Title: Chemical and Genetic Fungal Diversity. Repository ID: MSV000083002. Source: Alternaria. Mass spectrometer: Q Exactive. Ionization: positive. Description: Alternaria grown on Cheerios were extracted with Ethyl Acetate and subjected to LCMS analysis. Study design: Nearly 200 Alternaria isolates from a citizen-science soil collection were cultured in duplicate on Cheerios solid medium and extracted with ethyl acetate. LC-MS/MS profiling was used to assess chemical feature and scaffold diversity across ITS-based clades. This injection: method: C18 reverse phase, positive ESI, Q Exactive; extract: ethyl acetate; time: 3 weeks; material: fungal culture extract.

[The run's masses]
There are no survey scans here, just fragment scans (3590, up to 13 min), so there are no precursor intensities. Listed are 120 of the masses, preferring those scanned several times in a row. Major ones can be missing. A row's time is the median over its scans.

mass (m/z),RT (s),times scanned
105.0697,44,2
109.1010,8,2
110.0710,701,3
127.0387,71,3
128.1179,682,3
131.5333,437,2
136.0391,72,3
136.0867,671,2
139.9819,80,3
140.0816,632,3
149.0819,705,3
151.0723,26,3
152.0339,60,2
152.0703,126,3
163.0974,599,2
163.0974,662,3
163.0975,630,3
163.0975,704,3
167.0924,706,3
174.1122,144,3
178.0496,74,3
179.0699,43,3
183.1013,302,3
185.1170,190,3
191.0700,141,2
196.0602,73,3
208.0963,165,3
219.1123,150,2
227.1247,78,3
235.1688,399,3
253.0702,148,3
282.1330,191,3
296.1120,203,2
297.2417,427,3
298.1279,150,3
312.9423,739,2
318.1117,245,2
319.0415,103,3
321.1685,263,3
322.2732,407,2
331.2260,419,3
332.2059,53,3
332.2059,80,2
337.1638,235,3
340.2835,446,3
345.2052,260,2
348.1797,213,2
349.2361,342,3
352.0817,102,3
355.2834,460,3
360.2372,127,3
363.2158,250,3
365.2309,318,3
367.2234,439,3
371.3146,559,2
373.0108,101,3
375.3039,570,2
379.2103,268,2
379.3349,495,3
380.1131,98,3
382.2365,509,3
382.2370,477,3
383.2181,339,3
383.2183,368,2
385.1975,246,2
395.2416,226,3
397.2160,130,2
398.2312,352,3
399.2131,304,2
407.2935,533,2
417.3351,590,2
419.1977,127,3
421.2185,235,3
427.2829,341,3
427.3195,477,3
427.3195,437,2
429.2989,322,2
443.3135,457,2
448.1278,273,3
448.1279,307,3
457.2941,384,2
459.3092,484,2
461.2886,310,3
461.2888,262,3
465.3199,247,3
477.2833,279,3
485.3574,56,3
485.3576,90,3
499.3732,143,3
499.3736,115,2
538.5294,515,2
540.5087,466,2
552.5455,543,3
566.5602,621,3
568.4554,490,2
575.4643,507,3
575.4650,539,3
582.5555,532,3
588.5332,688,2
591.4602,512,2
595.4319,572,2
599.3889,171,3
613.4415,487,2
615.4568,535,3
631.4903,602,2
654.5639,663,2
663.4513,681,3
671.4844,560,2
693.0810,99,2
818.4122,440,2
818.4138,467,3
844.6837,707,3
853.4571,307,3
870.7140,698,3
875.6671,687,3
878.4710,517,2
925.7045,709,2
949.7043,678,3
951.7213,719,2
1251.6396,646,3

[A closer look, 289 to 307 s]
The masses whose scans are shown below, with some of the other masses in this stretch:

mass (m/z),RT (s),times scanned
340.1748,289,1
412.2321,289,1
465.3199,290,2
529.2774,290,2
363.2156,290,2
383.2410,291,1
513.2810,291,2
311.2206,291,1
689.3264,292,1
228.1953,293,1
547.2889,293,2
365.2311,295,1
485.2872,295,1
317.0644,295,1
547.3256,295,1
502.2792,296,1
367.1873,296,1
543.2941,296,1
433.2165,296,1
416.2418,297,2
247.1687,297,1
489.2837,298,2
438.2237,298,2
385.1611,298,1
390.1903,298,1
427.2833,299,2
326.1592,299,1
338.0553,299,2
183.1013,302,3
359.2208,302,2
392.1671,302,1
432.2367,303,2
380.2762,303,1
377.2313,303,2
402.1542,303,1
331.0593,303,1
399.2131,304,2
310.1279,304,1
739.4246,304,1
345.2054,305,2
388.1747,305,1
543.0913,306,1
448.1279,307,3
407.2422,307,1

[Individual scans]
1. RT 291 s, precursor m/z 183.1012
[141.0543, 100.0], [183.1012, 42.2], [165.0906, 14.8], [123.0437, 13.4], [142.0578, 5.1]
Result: C10H15O3+; most likely C10H14O3 as [M+H]+. No structure assigned. (p = 0.97).
Possible structures for C10H14O3 [M+H]+ (probability):
CC1CCC2=C(CC(O)CC2=O)O1 (in silico) 0.06
CC1CCC2=C(O1)C(O)CCC2=O (in silico) 0.06
CC(C)C1CC2=C(OCCO2)C1=O 0.03
Phomopone A, CC1CCC2=C(CCC(O)C2=O)O1 0.03
CC1CC(O)C2=C(CCCC2=O)O1 (in silico) 0.03
not listed 0.79
Annotated peaks:
183.1012: precursor
165.0906: C10H13O2+
141.0543: C7H9O3+
123.0437: C7H7O2+

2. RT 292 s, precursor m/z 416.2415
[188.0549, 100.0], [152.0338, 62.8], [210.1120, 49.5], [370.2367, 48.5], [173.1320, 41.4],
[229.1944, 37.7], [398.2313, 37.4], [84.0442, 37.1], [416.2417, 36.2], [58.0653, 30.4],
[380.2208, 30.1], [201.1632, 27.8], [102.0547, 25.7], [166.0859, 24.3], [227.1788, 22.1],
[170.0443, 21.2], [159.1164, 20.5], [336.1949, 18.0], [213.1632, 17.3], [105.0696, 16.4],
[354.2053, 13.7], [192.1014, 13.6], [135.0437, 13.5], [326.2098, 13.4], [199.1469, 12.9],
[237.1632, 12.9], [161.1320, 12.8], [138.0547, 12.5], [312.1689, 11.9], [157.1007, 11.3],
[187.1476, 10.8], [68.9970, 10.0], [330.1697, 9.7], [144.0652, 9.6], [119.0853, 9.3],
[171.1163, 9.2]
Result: C24H34NO5+; most likely C24H33NO5 as [M+H]+. No structure assigned. (p = 0.99).
Annotated peaks:
416.2417: precursor
398.2313: C24H32NO4+
380.2208: C24H30NO3+
370.2367: C23H32NO3+
354.2053: C22H28NO3+
336.1949: C22H26NO2+
330.1697: C19H24NO4+
326.2098: C21H28NO2+
237.1632: C18H21+
229.1944: C17H25+
227.1788: C17H23+
213.1632: C16H21+
210.1120: C11H16NO3+
201.1632: C15H21+
199.1469: C15H19+
192.1014: C11H14NO2+
188.0549: C7H10NO5+
187.1476: C14H19+
173.1320: C13H17+
171.1163: C13H15+
170.0443: C7H8NO4+
166.0859: C9H12NO2+
161.1320: C12H17+
159.1164: C12H15+
157.1007: C12H13+
152.0338: C7H6NO3+
144.0652: C6H10NO3+
138.0547: C7H8NO2+
135.0437: C8H7O2+
119.0853: C9H11+
105.0696: C8H9+
102.0547: C4H8NO2+
84.0442: C4H6NO+
68.9970: C3HO2+
58.0653: C3H8N+

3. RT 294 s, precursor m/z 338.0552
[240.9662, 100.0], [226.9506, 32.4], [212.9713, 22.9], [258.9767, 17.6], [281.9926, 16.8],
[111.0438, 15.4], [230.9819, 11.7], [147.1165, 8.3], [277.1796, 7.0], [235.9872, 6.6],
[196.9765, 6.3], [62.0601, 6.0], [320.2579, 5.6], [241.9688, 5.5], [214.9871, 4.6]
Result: Likely inorganic or metal-containing ion. (p = 0.80)

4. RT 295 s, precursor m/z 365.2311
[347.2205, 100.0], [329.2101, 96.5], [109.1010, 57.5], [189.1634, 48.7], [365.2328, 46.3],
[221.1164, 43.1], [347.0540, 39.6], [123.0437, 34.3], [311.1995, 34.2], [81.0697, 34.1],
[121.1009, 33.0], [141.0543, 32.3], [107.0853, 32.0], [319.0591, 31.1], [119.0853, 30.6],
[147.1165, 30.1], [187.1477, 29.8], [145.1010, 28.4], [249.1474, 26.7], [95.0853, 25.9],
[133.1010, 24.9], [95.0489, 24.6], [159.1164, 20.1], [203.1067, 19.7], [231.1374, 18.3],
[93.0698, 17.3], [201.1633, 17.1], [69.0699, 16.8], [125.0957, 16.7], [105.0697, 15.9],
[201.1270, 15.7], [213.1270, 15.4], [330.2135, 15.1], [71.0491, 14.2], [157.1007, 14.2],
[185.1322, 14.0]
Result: The ion is C21H33O5+. (p = 1.00).
Annotated peaks:
365.2328: precursor
347.2205: C21H31O4+
329.2101: C21H29O3+
311.1995: C21H27O2+
249.1474: C15H21O3+
231.1374: C15H19O2+
221.1164: C13H17O3+
203.1067: C13H15O2+
201.1633: C15H21+
201.1270: C14H17O+
189.1634: C14H21+
187.1477: C14H19+
185.1322: C14H17+
159.1164: C12H15+
157.1007: C12H13+
147.1165: C11H15+
145.1010: C11H13+
141.0543: C7H9O3+
133.1010: C10H13+
125.0957: C8H13O+
123.0437: C7H7O2+
119.0853: C9H11+
109.1010: C8H13+
107.0853: C8H11+
105.0697: C8H9+
95.0853: C7H11+
95.0489: C6H7O+
93.0698: C7H9+
81.0697: C6H9+
71.0491: C4H7O+
69.0699: C5H9+

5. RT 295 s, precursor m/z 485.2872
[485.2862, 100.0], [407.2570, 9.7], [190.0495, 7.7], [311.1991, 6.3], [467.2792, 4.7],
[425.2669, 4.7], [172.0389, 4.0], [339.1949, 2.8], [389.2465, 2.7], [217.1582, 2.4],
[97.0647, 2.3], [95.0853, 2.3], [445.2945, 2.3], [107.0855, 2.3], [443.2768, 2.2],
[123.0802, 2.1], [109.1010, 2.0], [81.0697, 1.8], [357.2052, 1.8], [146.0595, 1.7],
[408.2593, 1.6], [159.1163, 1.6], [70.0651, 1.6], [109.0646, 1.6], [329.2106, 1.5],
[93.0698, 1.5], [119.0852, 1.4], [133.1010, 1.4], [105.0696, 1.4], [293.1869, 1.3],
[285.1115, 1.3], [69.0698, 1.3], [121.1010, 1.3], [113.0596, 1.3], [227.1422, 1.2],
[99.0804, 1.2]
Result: Mass differences fit C2H2O to 443.2768, C2H4O2 to 425.2669. Low-mass fragments fit 159.1163 C12H15+, 133.1010 C10H13+, 123.0802 C8H11O+, 119.0852 C9H11+, 113.0596 C6H9O2+, 109.1010 C8H13+, 109.0646 C7H9O+, 107.0855 C8H11+, 105.0696 C8H9+, 99.0804 C6H11O+, 97.0647 C6H9O+, 95.0853 C7H11+, 93.0698 C7H9+, 81.0697 C6H9+, 70.0651 C4H8N+, 69.0698 C5H9+.

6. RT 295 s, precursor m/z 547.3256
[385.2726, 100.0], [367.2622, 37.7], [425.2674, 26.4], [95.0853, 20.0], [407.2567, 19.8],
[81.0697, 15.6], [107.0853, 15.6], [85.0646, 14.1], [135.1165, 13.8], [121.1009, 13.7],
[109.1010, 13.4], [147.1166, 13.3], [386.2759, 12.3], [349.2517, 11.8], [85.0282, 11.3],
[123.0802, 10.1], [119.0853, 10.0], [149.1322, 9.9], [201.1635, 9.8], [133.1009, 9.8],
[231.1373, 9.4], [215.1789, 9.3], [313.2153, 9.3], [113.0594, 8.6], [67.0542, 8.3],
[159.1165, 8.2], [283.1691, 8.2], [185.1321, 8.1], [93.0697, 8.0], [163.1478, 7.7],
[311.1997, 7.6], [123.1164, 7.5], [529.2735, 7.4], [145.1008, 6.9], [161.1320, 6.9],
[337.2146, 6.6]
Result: C31H47O8+; most likely C31H46O8 as [M+H]+. No structure assigned. This scan alone may not settle the call. (p = 0.79).
Annotated peaks:
425.2674: C27H37O4+
385.2726: C25H37O3+
367.2622: C25H35O2+
349.2517: C25H33O+
337.2146: C23H29O2+
313.2153: C21H29O2+
311.1997: C21H27O2+
283.1691: C19H23O2+
231.1373: C15H19O2+
215.1789: C16H23+
201.1635: C15H21+
185.1321: C14H17+
163.1478: C12H19+
161.1320: C12H17+
159.1165: C12H15+
149.1322: C11H17+
147.1166: C11H15+
145.1008: C11H13+
135.1165: C10H15+
133.1009: C10H13+
123.1164: C9H15+
123.0802: C8H11O+
119.0853: C9H11+
113.0594: C6H9O2+
109.1010: C8H13+
107.0853: C8H11+
95.0853: C7H11+
93.0697: C7H9+
85.0646: C5H9O+
85.0282: C4H5O2+
81.0697: C6H9+
67.0542: C5H7+

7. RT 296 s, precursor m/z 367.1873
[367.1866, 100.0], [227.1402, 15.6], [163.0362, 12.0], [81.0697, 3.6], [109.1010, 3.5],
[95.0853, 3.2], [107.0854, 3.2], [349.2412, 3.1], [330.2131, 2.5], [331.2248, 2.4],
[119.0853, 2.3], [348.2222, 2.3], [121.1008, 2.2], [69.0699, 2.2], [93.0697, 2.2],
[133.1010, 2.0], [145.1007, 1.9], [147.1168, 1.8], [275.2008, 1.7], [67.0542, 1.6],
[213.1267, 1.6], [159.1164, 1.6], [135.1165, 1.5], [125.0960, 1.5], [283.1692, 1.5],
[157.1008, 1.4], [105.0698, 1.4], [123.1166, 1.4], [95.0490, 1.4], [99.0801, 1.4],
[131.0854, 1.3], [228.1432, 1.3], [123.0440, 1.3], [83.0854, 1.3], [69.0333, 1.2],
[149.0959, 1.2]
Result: C21H28NaO4+; most likely C21H28O4 as [M+Na]+. No structure assigned. (p = 0.90).
Annotated peaks:
367.1866: precursor
283.1692: C19H23O2+
275.2008: C18H27O2+
227.1402: C14H20NaO+
213.1267: C15H17O+
163.0362: C7H8NaO3+
159.1164: C12H15+
157.1008: C12H13+
149.0959: C10H13O+
147.1168: C11H15+
145.1007: C11H13+
135.1165: C10H15+
133.1010: C10H13+
131.0854: C10H11+
125.0960: C8H13O+
123.1166: C9H15+
123.0440: C7H7O2+
119.0853: C9H11+
109.1010: C8H13+
107.0854: C8H11+
105.0698: C8H9+
99.0801: C6H11O+
95.0853: C7H11+
95.0490: C6H7O+
93.0697: C7H9+
83.0854: C6H11+
81.0697: C6H9+
69.0699: C5H9+
69.0333: C4H5O+
67.0542: C5H7+

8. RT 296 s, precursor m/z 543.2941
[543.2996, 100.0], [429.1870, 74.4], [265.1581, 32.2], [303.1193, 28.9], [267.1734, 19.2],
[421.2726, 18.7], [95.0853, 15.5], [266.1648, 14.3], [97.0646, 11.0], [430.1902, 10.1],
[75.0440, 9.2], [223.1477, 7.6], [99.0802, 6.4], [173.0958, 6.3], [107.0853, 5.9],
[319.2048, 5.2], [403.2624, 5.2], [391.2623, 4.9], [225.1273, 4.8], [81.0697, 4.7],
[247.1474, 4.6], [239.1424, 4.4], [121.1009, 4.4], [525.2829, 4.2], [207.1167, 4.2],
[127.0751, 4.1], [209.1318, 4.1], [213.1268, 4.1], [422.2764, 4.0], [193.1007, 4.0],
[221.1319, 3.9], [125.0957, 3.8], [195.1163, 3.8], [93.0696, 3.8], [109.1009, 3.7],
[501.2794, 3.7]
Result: Low-mass fragments fit 127.0751 C7H11O2+, 125.0957 C8H13O+, 107.0853 C8H11+, 99.0802 C6H11O+, 97.0646 C6H9O+, 95.0853 C7H11+, 93.0696 C7H9+, 81.0697 C6H9+, 75.0440 C3H7O2+.

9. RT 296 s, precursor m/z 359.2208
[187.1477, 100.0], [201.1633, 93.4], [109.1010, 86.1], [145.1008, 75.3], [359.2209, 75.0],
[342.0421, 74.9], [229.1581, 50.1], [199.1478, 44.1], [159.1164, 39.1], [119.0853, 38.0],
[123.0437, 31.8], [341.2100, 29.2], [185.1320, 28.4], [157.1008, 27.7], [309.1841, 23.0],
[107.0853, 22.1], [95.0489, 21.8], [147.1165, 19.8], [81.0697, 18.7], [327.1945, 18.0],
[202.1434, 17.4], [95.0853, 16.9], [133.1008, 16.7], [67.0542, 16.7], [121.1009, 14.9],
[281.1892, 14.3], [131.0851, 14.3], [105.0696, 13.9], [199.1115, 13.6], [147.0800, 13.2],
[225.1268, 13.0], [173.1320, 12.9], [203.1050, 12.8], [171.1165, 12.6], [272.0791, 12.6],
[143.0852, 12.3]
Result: The ion is C22H31O4+. (p = 1.00). Class: Prenol lipids.
Annotated peaks:
359.2209: precursor
341.2100: C22H29O3+
327.1945: C21H27O3+
309.1841: C21H25O2+
281.1892: C20H25O+
229.1581: C16H21O+
225.1268: C16H17O+
201.1633: C15H21+
199.1478: C15H19+
199.1115: C14H15O+
187.1477: C14H19+
185.1320: C14H17+
173.1320: C13H17+
171.1165: C13H15+
159.1164: C12H15+
157.1008: C12H13+
147.1165: C11H15+
147.0800: C10H11O+
145.1008: C11H13+
143.0852: C11H11+
133.1008: C10H13+
131.0851: C10H11+
123.0437: C7H7O2+
119.0853: C9H11+
109.1010: C8H13+
107.0853: C8H11+
105.0696: C8H9+
95.0853: C7H11+
95.0489: C6H7O+
81.0697: C6H9+
67.0542: C5H7+

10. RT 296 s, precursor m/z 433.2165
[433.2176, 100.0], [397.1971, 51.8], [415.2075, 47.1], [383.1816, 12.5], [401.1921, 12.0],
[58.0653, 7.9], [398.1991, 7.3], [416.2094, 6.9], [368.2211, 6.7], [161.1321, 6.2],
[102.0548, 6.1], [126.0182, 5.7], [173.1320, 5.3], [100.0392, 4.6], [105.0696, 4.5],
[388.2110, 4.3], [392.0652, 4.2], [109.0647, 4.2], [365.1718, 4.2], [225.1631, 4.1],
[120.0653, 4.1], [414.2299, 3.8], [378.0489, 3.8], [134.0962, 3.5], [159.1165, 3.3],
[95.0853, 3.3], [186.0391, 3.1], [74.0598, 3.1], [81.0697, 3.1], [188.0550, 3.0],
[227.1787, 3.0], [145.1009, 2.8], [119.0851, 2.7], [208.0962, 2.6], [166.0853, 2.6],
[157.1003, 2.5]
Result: C22H34NaO7+; most likely C22H34O7 as [M+Na]+. No structure assigned. (p = 0.89).
Annotated peaks:
433.2176: precursor
415.2075: C22H32NaO6+
401.1921: C21H30NaO6+
227.1787: C17H23+
225.1631: C17H21+
173.1320: C13H17+
161.1321: C12H17+
159.1165: C12H15+
157.1003: C12H13+
145.1009: C11H13+
119.0851: C9H11+
109.0647: C7H9O+
105.0696: C8H9+
95.0853: C7H11+
81.0697: C6H9+

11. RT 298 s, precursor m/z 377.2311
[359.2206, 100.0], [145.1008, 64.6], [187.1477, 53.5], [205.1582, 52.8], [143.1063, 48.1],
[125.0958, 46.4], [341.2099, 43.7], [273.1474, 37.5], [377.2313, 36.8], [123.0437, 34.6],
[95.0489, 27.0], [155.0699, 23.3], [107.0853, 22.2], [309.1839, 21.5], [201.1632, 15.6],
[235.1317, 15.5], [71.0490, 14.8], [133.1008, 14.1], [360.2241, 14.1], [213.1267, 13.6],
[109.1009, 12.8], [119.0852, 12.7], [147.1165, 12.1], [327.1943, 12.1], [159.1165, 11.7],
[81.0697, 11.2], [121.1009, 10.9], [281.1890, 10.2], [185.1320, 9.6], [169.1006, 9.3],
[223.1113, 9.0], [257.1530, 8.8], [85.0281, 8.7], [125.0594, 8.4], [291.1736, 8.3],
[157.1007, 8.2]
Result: The ion is C22H33O5+. (p = 1.00). Class: Prenol lipids.
Annotated peaks:
377.2313: precursor
359.2206: C22H31O4+
341.2099: C22H29O3+
327.1943: C21H27O3+
309.1839: C21H25O2+
291.1736: C21H23O+
281.1890: C20H25O+
273.1474: C17H21O3+
257.1530: C17H21O2+
235.1317: C14H19O3+
213.1267: C15H17O+
205.1582: C14H21O+
201.1632: C15H21+
187.1477: C14H19+
185.1320: C14H17+
169.1006: C13H13+
159.1165: C12H15+
157.1007: C12H13+
155.0699: C8H11O3+
147.1165: C11H15+
145.1008: C11H13+
143.1063: C8H15O2+
133.1008: C10H13+
125.0958: C8H13O+
125.0594: C7H9O2+
123.0437: C7H7O2+
119.0852: C9H11+
109.1009: C8H13+
107.0853: C8H11+
95.0489: C6H7O+
85.0281: C4H5O2+
81.0697: C6H9+
71.0490: C4H7O+

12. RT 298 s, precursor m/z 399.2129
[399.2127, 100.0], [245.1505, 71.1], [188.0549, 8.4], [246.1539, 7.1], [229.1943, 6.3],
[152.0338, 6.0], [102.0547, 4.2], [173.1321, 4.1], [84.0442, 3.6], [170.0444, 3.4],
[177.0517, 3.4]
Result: C22H32NaO5+; most likely C22H32O5 as [M+Na]+. No structure assigned. (p = 0.75).
Annotated peaks:
399.2127: precursor
245.1505: C14H22NaO2+
229.1943: C17H25+
177.0517: C8H10NaO3+
173.1321: C13H17+

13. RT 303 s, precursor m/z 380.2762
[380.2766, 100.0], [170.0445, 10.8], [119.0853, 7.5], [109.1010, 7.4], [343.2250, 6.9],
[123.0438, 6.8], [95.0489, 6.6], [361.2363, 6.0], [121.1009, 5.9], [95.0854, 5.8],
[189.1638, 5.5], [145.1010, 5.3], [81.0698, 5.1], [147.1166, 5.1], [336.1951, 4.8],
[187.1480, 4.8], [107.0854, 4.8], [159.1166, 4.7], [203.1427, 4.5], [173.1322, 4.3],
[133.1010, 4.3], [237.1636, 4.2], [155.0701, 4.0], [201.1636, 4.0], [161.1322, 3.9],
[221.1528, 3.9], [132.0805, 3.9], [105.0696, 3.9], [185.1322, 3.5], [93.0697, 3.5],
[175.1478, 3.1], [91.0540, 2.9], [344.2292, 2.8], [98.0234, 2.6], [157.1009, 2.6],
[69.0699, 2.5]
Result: Low-mass fragments fit 173.1322 C13H17+, 170.0445 C7H8NO4+, 161.1322 C12H17+, 159.1166 C12H15+, 157.1009 C12H13+, 155.0701 C8H11O3+, 147.1166 C11H15+, 145.1010 C11H13+, 133.1010 C10H13+, 132.0805 C9H10N+, 123.0438 C7H7O2+, 119.0853 C9H11+, 109.1010 C8H13+, 107.0854 C8H11+, 105.0696 C8H9+, 98.0234 C4H4NO2+, 95.0854 C7H11+, 95.0489 C6H7O+, 93.0697 C7H9+, 91.0540 C7H7+, 81.0698 C6H9+, 69.0699 C5H9+.

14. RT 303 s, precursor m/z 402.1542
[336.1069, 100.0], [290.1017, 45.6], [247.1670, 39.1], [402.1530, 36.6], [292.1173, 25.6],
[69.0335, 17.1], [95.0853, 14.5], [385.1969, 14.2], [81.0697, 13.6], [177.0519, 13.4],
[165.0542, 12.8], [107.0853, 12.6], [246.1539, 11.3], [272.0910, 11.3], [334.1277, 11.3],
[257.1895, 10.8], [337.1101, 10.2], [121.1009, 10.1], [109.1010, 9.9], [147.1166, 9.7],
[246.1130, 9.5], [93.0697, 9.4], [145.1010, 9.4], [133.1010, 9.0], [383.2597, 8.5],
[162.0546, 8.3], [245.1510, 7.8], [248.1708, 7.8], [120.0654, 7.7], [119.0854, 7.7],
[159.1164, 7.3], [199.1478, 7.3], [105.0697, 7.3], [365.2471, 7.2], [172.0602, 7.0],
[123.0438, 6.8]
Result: Low-mass fragments fit 172.0602 C7H10NO4+, 159.1164 C12H15+, 147.1166 C11H15+, 145.1010 C11H13+, 133.1010 C10H13+, 123.0438 C7H7O2+, 120.0654 C4H10NO3+, 119.0854 C9H11+, 109.1010 C8H13+, 107.0853 C8H11+, 105.0697 C8H9+, 95.0853 C7H11+, 93.0697 C7H9+, 81.0697 C6H9+, 69.0335 C4H5O+.

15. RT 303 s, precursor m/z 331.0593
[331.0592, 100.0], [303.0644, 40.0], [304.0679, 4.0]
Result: Ion formula probably C20H11O5+. (p = 0.78).
Possible structures for C20H10O5 [M+H]+ (probability):
O=C1C(O)=c2c(c3ccc(=O)c4c(O)ccc2c4-3)-c2cccc(O)c21 0.25
not listed 0.75
Annotated peaks:
331.0592: precursor
303.0644: C19H11O4+

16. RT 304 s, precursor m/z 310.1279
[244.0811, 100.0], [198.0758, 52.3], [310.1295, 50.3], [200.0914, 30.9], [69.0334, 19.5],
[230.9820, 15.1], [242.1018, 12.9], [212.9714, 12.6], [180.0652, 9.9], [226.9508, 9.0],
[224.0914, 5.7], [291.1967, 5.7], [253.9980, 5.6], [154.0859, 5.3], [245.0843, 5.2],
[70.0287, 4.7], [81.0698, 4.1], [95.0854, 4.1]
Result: Ion formula probably C15H20NO6+. (p = 0.82).
Annotated peaks:
310.1295: precursor
244.0811: C10H14NO6+
242.1018: C11H16NO5+
224.0914: C11H14NO4+
200.0914: C9H14NO4+
198.0758: C9H12NO4+
180.0652: C9H10NO3+
154.0859: C8H12NO2+
95.0854: C7H11+
81.0698: C6H9+
70.0287: C3H4NO+
69.0334: C4H5O+

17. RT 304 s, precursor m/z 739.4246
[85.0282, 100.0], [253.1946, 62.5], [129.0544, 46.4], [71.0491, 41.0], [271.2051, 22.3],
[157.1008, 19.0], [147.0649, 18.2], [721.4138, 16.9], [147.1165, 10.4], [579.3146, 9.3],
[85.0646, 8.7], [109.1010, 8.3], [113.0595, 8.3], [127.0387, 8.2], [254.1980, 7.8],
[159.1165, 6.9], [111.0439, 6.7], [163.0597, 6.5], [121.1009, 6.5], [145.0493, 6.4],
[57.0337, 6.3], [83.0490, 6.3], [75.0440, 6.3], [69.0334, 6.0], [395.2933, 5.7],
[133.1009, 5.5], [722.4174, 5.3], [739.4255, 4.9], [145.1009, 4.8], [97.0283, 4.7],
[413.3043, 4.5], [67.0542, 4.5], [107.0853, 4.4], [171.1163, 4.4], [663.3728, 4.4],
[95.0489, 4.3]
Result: [M+H]+ of C39H62O13; a weak lead is CC1OC(OC2C(OC3CCC4(C)C(=CCC5C4CCC4(C)C5CC5OC6(CCC(CO)CO6)C(C)C54)C3)OC(CO)C(O)C2O)C(O)C(O)C1O or something close to it. (p = 0.52).
Annotated peaks:
739.4255: precursor
721.4138: C39H61O12+
663.3728: C36H55O11+
579.3146: C31H47O10+
413.3043: C27H41O3+
395.2933: C27H39O2+
271.2051: C19H27O+
253.1946: C19H25+
171.1163: C13H15+
163.0597: C6H11O5+
159.1165: C12H15+
157.1008: C12H13+
147.1165: C11H15+
147.0649: C6H11O4+
145.1009: C11H13+
145.0493: C6H9O4+
133.1009: C10H13+
129.0544: C6H9O3+
127.0387: C6H7O3+
113.0595: C6H9O2+
111.0439: C6H7O2+
109.1010: C8H13+
107.0853: C8H11+
97.0283: C5H5O2+
95.0489: C6H7O+
85.0646: C5H9O+
85.0282: C4H5O2+
83.0490: C5H7O+
75.0440: C3H7O2+
71.0491: C4H7O+
69.0334: C4H5O+
67.0542: C5H7+
57.0337: C3H5O+

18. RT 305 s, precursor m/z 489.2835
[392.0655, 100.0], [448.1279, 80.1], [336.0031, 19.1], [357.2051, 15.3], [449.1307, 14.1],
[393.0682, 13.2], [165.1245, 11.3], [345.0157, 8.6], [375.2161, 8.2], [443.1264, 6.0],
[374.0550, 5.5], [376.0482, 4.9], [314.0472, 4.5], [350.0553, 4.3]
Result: The ion is C28H41O7+. This scan alone may not settle the call. Much of the strong signal is not assigned to this ion.

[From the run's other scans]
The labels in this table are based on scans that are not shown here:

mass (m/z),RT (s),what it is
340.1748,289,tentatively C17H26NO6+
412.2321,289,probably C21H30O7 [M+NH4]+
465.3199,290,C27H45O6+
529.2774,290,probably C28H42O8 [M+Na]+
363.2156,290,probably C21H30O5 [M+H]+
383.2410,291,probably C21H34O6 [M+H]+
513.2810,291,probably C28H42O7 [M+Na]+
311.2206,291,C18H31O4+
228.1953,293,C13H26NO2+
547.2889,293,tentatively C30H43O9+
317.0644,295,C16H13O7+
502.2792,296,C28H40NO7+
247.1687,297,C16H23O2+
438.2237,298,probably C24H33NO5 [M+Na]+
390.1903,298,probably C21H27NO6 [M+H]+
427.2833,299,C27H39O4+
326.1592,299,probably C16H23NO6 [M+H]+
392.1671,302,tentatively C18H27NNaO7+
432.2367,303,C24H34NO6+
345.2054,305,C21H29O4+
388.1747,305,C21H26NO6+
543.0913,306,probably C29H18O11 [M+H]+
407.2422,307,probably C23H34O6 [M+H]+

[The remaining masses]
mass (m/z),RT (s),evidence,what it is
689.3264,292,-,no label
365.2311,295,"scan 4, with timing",probably [M+H-H2O]+ of the molecule that gives 383.2410 (C21H34O6)
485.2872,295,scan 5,no label
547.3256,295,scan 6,probably C31H46O8 [M+H]+
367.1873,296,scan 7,probably C21H28O4 [M+Na]+
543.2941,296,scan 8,no label
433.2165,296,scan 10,probably C22H34O7 [M+Na]+
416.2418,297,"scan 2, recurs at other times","probably C24H33NO5 [M+H]+ (perhaps background, or a peak's tail)"
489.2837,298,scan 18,probably C28H41O7+ (the spectrum may be mixed)
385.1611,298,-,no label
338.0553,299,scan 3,probably an inorganic or metal-containing ion
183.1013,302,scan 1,probably C10H14O3 [M+H]+
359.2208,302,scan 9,C22H31O4+
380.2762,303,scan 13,no label
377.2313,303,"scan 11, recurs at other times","C22H33O5+ (perhaps background, or a peak's tail)"
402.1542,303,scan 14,no label
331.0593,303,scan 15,tentatively C20H11O5+
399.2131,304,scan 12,probably C22H32O5 [M+Na]+
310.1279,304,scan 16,tentatively C15H20NO6+
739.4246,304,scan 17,"tentatively CC1OC(OC2C(OC3CCC4(C)C(=CCC5C4CCC4(C)C5CC5OC6(CCC(CO)CO6)C(C)C54)C3)OC(CO)C(O)C2O)C(O)C(O)C1O or an isomer, C39H62O13 [M+H]+"
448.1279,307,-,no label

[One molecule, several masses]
- At 291 s, 2 masses probably come from one molecule, C21H34O6: 383.2410 [M+H]+ and 365.2311 [M+H-H2O]+.